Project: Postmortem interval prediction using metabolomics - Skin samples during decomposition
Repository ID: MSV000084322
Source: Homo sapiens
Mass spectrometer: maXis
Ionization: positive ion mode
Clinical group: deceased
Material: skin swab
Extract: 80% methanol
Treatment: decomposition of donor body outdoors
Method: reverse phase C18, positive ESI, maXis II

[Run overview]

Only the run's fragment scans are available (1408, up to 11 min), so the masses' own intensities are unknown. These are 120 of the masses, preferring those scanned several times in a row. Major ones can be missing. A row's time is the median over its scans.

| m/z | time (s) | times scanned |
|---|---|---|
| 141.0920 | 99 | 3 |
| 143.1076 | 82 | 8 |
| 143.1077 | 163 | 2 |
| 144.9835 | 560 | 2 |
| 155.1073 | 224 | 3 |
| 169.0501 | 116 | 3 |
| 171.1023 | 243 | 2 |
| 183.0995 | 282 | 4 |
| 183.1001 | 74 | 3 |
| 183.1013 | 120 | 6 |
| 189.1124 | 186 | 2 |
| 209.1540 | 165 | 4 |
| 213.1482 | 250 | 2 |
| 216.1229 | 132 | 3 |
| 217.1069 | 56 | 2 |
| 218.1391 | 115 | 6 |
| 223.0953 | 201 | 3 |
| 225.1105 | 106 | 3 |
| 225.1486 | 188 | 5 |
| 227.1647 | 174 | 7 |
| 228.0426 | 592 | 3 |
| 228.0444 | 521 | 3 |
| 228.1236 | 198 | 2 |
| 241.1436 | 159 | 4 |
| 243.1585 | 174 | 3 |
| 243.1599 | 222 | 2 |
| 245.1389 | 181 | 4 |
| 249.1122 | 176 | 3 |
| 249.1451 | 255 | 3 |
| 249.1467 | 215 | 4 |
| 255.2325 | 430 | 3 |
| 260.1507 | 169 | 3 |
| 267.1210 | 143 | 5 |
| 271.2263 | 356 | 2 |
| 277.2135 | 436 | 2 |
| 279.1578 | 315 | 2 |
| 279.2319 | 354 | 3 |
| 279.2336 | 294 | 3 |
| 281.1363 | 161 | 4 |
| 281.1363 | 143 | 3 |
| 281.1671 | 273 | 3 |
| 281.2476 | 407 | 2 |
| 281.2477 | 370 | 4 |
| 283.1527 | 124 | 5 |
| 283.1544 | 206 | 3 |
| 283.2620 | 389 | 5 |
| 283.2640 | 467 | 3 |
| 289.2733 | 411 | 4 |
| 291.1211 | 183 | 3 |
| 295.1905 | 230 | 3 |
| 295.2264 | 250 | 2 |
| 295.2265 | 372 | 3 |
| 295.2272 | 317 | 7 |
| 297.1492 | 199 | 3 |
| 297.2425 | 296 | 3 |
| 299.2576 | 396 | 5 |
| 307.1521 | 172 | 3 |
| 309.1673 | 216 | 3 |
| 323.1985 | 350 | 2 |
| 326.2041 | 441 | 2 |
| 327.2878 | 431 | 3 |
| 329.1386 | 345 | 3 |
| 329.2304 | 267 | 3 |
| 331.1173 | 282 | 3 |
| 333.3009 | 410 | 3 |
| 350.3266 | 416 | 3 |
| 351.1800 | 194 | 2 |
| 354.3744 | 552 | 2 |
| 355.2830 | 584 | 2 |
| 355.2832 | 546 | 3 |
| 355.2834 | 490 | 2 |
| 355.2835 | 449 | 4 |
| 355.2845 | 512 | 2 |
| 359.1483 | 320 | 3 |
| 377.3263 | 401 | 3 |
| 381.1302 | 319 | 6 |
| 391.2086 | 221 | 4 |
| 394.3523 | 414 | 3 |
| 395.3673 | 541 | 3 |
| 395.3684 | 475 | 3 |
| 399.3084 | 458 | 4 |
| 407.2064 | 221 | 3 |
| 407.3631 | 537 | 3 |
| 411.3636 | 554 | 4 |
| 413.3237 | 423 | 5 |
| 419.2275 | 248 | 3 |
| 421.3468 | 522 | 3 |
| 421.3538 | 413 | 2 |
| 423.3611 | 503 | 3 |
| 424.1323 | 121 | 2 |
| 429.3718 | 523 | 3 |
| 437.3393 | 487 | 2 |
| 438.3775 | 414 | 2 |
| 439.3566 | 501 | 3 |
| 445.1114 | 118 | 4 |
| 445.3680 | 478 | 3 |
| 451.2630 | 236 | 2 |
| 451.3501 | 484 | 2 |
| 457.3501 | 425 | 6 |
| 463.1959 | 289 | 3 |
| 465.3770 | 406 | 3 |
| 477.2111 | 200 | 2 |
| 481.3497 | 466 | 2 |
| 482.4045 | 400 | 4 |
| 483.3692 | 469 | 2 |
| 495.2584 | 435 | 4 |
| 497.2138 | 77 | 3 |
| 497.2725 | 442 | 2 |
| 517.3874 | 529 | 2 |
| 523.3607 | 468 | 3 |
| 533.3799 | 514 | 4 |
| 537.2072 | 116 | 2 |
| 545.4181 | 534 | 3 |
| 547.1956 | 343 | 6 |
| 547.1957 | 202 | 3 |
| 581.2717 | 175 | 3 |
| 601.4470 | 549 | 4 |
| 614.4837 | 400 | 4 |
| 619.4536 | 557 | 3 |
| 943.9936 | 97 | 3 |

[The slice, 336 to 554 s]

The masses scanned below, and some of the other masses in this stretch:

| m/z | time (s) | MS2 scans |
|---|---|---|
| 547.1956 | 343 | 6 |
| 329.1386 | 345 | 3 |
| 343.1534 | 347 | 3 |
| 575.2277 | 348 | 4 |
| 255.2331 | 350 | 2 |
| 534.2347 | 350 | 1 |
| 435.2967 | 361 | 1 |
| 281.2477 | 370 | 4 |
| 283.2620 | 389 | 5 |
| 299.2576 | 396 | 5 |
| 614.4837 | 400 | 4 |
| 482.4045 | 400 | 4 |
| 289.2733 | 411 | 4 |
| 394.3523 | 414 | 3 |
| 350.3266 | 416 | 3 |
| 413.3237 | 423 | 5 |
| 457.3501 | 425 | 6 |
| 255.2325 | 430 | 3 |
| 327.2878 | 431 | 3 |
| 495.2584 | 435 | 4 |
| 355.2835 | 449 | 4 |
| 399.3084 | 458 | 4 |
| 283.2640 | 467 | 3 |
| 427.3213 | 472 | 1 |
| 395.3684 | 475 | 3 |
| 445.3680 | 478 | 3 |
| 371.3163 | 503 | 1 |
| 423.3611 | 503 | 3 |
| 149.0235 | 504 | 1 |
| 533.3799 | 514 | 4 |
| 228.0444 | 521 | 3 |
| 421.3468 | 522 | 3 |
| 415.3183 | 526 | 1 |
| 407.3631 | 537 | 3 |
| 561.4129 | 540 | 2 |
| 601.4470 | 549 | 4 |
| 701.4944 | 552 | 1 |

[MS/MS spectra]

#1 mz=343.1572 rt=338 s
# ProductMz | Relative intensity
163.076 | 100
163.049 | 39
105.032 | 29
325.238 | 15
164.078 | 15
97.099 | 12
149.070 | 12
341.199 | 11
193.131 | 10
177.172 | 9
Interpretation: [M+H]+ of C20H22O5; best candidate, uncertain: Di(propylene glycol) dibenzoate, CC(COCC(C)OC(=O)c1ccccc1)OC(=O)c1ccccc1. This scan alone may not settle the call.
Ranked candidates for C20H22O5 [M+H]+:
- 58% Di(propylene glycol) dibenzoate, CC(COCC(C)OC(=O)c1ccccc1)OC(=O)c1ccccc1
- 6% 2-(2-benzoyloxypropoxy)propyl benzoate, CC(COC(=O)c1ccccc1)OCC(C)OC(=O)c1ccccc1
- 6% 3-(3-benzoyloxypropoxy)propyl benzoate, O=C(OCCCOCCCOC(=O)c1ccccc1)c1ccccc1
- 30% something else
Peaks:
- m/z 163.076 C10H11O2+
- m/z 105.032 C7H5O+

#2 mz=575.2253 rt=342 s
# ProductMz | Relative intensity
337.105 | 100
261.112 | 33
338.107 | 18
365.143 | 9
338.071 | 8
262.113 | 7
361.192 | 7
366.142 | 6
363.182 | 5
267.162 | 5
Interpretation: Best ion formula, uncertain: C31H36NaO9+.
Peaks:
- m/z 365.143 C22H21O5+
- m/z 363.182 C20H27O6+
- m/z 267.162 C15H23O4+

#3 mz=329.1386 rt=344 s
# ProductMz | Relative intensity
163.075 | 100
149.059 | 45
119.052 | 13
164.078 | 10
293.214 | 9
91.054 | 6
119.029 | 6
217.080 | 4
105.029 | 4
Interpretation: Best ion formula, uncertain: C19H21O5+. This scan alone may not settle the call.
Peaks:
- m/z 163.075 C10H11O2+
- m/z 149.059 C9H9O2+
- m/z 91.054 C7H7+

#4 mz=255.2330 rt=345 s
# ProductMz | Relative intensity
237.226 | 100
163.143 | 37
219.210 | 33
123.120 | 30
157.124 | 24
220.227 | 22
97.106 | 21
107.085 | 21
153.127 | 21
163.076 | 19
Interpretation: Best ion formula, uncertain: C16H31O2+. Much of the strong signal is not assigned to this ion.

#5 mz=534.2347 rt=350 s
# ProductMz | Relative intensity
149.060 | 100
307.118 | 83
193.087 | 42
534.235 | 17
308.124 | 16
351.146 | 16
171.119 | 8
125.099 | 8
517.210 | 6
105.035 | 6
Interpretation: C27H36NO10+; most likely C27H32O10 as [M+NH4]+. No structure assigned. Likely class: Benzene and substituted derivatives.
Ranked candidates for C27H32O10 [M+NH4]+:
- 20% O=C(CCCC(=O)OCCOCCOC(=O)c1ccccc1)OCCOCCOC(=O)c1ccccc1 (in silico)
- 80% something else
Peaks:
- m/z 534.235 precursor
- m/z 517.210 C27H33O10+
- m/z 351.146 C18H23O7+
- m/z 307.118 C16H19O6+
- m/z 193.087 C11H13O3+
- m/z 149.060 C9H9O2+
- m/z 105.035 C7H5O+

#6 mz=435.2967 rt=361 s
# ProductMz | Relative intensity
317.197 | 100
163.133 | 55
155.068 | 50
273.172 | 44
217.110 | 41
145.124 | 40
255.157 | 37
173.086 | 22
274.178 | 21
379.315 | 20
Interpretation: Tentatively Bis[2-(2-butoxyethoxy)ethyl] hexandioate, CCCCOCCOCCOC(=O)CCCCC(=O)OCCOCCOCCCC or a related isomer (C22H42O8, [M+H]+). Much of the strong signal is not assigned to this ion.

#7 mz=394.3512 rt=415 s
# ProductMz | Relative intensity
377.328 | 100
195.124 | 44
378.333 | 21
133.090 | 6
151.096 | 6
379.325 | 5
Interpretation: C21H48NO5+; most likely C21H44O5 as [M+NH4]+. No structure assigned. Likely class: Organooxygen compounds.
Ranked candidates for C21H44O5 [M+NH4]+:
- 24% 2-[2-[2-(2-tridecoxyethoxy)ethoxy]ethoxy]ethanol, CCCCCCCCCCCCCOCCOCCOCCOCCO
- 10% 2-[2-[2-[2-(11-methyldodecoxy)ethoxy]ethoxy]ethoxy]ethanol, CC(C)CCCCCCCCCCOCCOCCOCCOCCO
- 3% CCCCCCCCCC(C)CCOCCOCCOCCOCCO (in silico)
- 63% something else
Peaks:
- m/z 377.328 C21H45O5+
- m/z 195.124 C8H19O5+
- m/z 151.096 C6H15O4+

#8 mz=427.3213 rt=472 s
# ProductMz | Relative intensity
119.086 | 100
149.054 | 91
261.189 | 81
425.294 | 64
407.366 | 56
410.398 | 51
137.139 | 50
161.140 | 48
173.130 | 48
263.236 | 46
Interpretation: Small ions: 161.140 C6H17N4O+, 119.086 C9H11+. No confident formula. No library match.

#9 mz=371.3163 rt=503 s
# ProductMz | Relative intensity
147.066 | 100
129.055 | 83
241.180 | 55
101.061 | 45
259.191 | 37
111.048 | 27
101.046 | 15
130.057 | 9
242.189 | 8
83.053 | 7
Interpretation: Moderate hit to Di(2-ethylhexyl) adipate, CCCCC(CC)COC(=O)CCCCC(=O)OCC(CC)CCCC; C22H42O4 as [M+H]+. The formula is firmer than the structure. (Lipids and lipid-like molecules / Fatty Acyls).
Peaks:
- m/z 259.191 C14H27O4+
- m/z 241.180 C14H25O3+
- m/z 147.066 C6H11O4+
- m/z 129.055 C6H9O3+
- m/z 101.061 C5H9O2+

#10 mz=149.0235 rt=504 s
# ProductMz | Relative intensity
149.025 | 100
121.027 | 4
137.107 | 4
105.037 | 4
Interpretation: Best ion formula, uncertain: C8H5O3+. This scan alone may not settle the call.

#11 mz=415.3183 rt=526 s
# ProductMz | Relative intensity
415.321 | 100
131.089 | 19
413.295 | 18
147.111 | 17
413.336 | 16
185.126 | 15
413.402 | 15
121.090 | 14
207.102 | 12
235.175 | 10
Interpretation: Small ions: 147.111 C6H15N2O2+. No confident formula. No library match.

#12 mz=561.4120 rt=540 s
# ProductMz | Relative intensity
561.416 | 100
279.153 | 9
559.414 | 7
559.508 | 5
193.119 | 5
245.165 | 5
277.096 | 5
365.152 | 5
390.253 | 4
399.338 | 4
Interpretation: No confident formula. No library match.

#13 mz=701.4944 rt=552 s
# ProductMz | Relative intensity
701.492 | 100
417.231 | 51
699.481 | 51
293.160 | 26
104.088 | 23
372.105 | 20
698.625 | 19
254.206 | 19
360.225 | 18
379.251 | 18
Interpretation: Best ion formula, uncertain: C40H70NaO8+. This ion alone may not settle the call.

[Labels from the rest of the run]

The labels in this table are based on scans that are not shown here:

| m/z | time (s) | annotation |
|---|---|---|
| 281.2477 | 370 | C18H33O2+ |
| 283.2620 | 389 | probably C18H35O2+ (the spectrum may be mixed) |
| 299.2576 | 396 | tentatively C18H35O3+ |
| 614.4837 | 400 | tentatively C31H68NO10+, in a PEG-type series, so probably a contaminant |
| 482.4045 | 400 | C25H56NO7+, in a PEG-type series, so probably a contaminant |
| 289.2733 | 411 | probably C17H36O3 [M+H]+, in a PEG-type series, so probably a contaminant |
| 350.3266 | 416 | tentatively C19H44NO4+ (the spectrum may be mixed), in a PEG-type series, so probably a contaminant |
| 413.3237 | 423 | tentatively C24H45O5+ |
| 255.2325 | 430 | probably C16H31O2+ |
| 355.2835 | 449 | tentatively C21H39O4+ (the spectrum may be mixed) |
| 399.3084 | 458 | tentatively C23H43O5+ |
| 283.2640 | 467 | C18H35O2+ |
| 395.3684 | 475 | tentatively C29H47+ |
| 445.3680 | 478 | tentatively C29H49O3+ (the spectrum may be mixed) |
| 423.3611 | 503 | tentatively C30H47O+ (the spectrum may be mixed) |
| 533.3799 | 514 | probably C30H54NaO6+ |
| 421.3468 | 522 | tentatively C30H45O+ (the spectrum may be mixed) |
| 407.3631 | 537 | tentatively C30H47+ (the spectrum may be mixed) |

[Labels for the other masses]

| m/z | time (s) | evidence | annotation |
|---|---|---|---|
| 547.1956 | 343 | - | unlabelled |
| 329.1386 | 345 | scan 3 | tentatively C19H21O5+ |
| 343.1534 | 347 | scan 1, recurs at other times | tentatively Di(propylene glycol) dibenzoate, C20H22O5 [M+H]+, usually a lab contaminant (perhaps background, or a peak's tail) |
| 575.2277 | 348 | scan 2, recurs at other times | tentatively C31H36NaO9+ (perhaps background, or a peak's tail) |
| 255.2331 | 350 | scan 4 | tentatively C16H31O2+ (the spectrum may be mixed) |
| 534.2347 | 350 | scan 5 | probably C27H32O10 [M+NH4]+ |
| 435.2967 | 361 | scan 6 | tentatively Bis[2-(2-butoxyethoxy)ethyl] hexandioate or an isomer, C22H42O8 [M+H]+ (the spectrum may be mixed), usually a lab contaminant |
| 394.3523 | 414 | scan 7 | probably C21H44O5 [M+NH4]+, in a PEG-type series, so probably a contaminant |
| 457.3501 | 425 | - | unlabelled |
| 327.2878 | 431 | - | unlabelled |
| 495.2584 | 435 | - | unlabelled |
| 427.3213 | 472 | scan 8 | unlabelled |
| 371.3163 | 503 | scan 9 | tentatively Di(2-ethylhexyl) adipate or an isomer, C22H42O4 [M+H]+, usually a lab contaminant |
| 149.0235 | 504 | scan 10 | tentatively C8H5O3+ |
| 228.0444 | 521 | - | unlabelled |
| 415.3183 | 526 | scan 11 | unlabelled |
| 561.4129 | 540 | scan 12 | unlabelled |
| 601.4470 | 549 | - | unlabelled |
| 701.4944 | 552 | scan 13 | tentatively C40H70NaO8+ |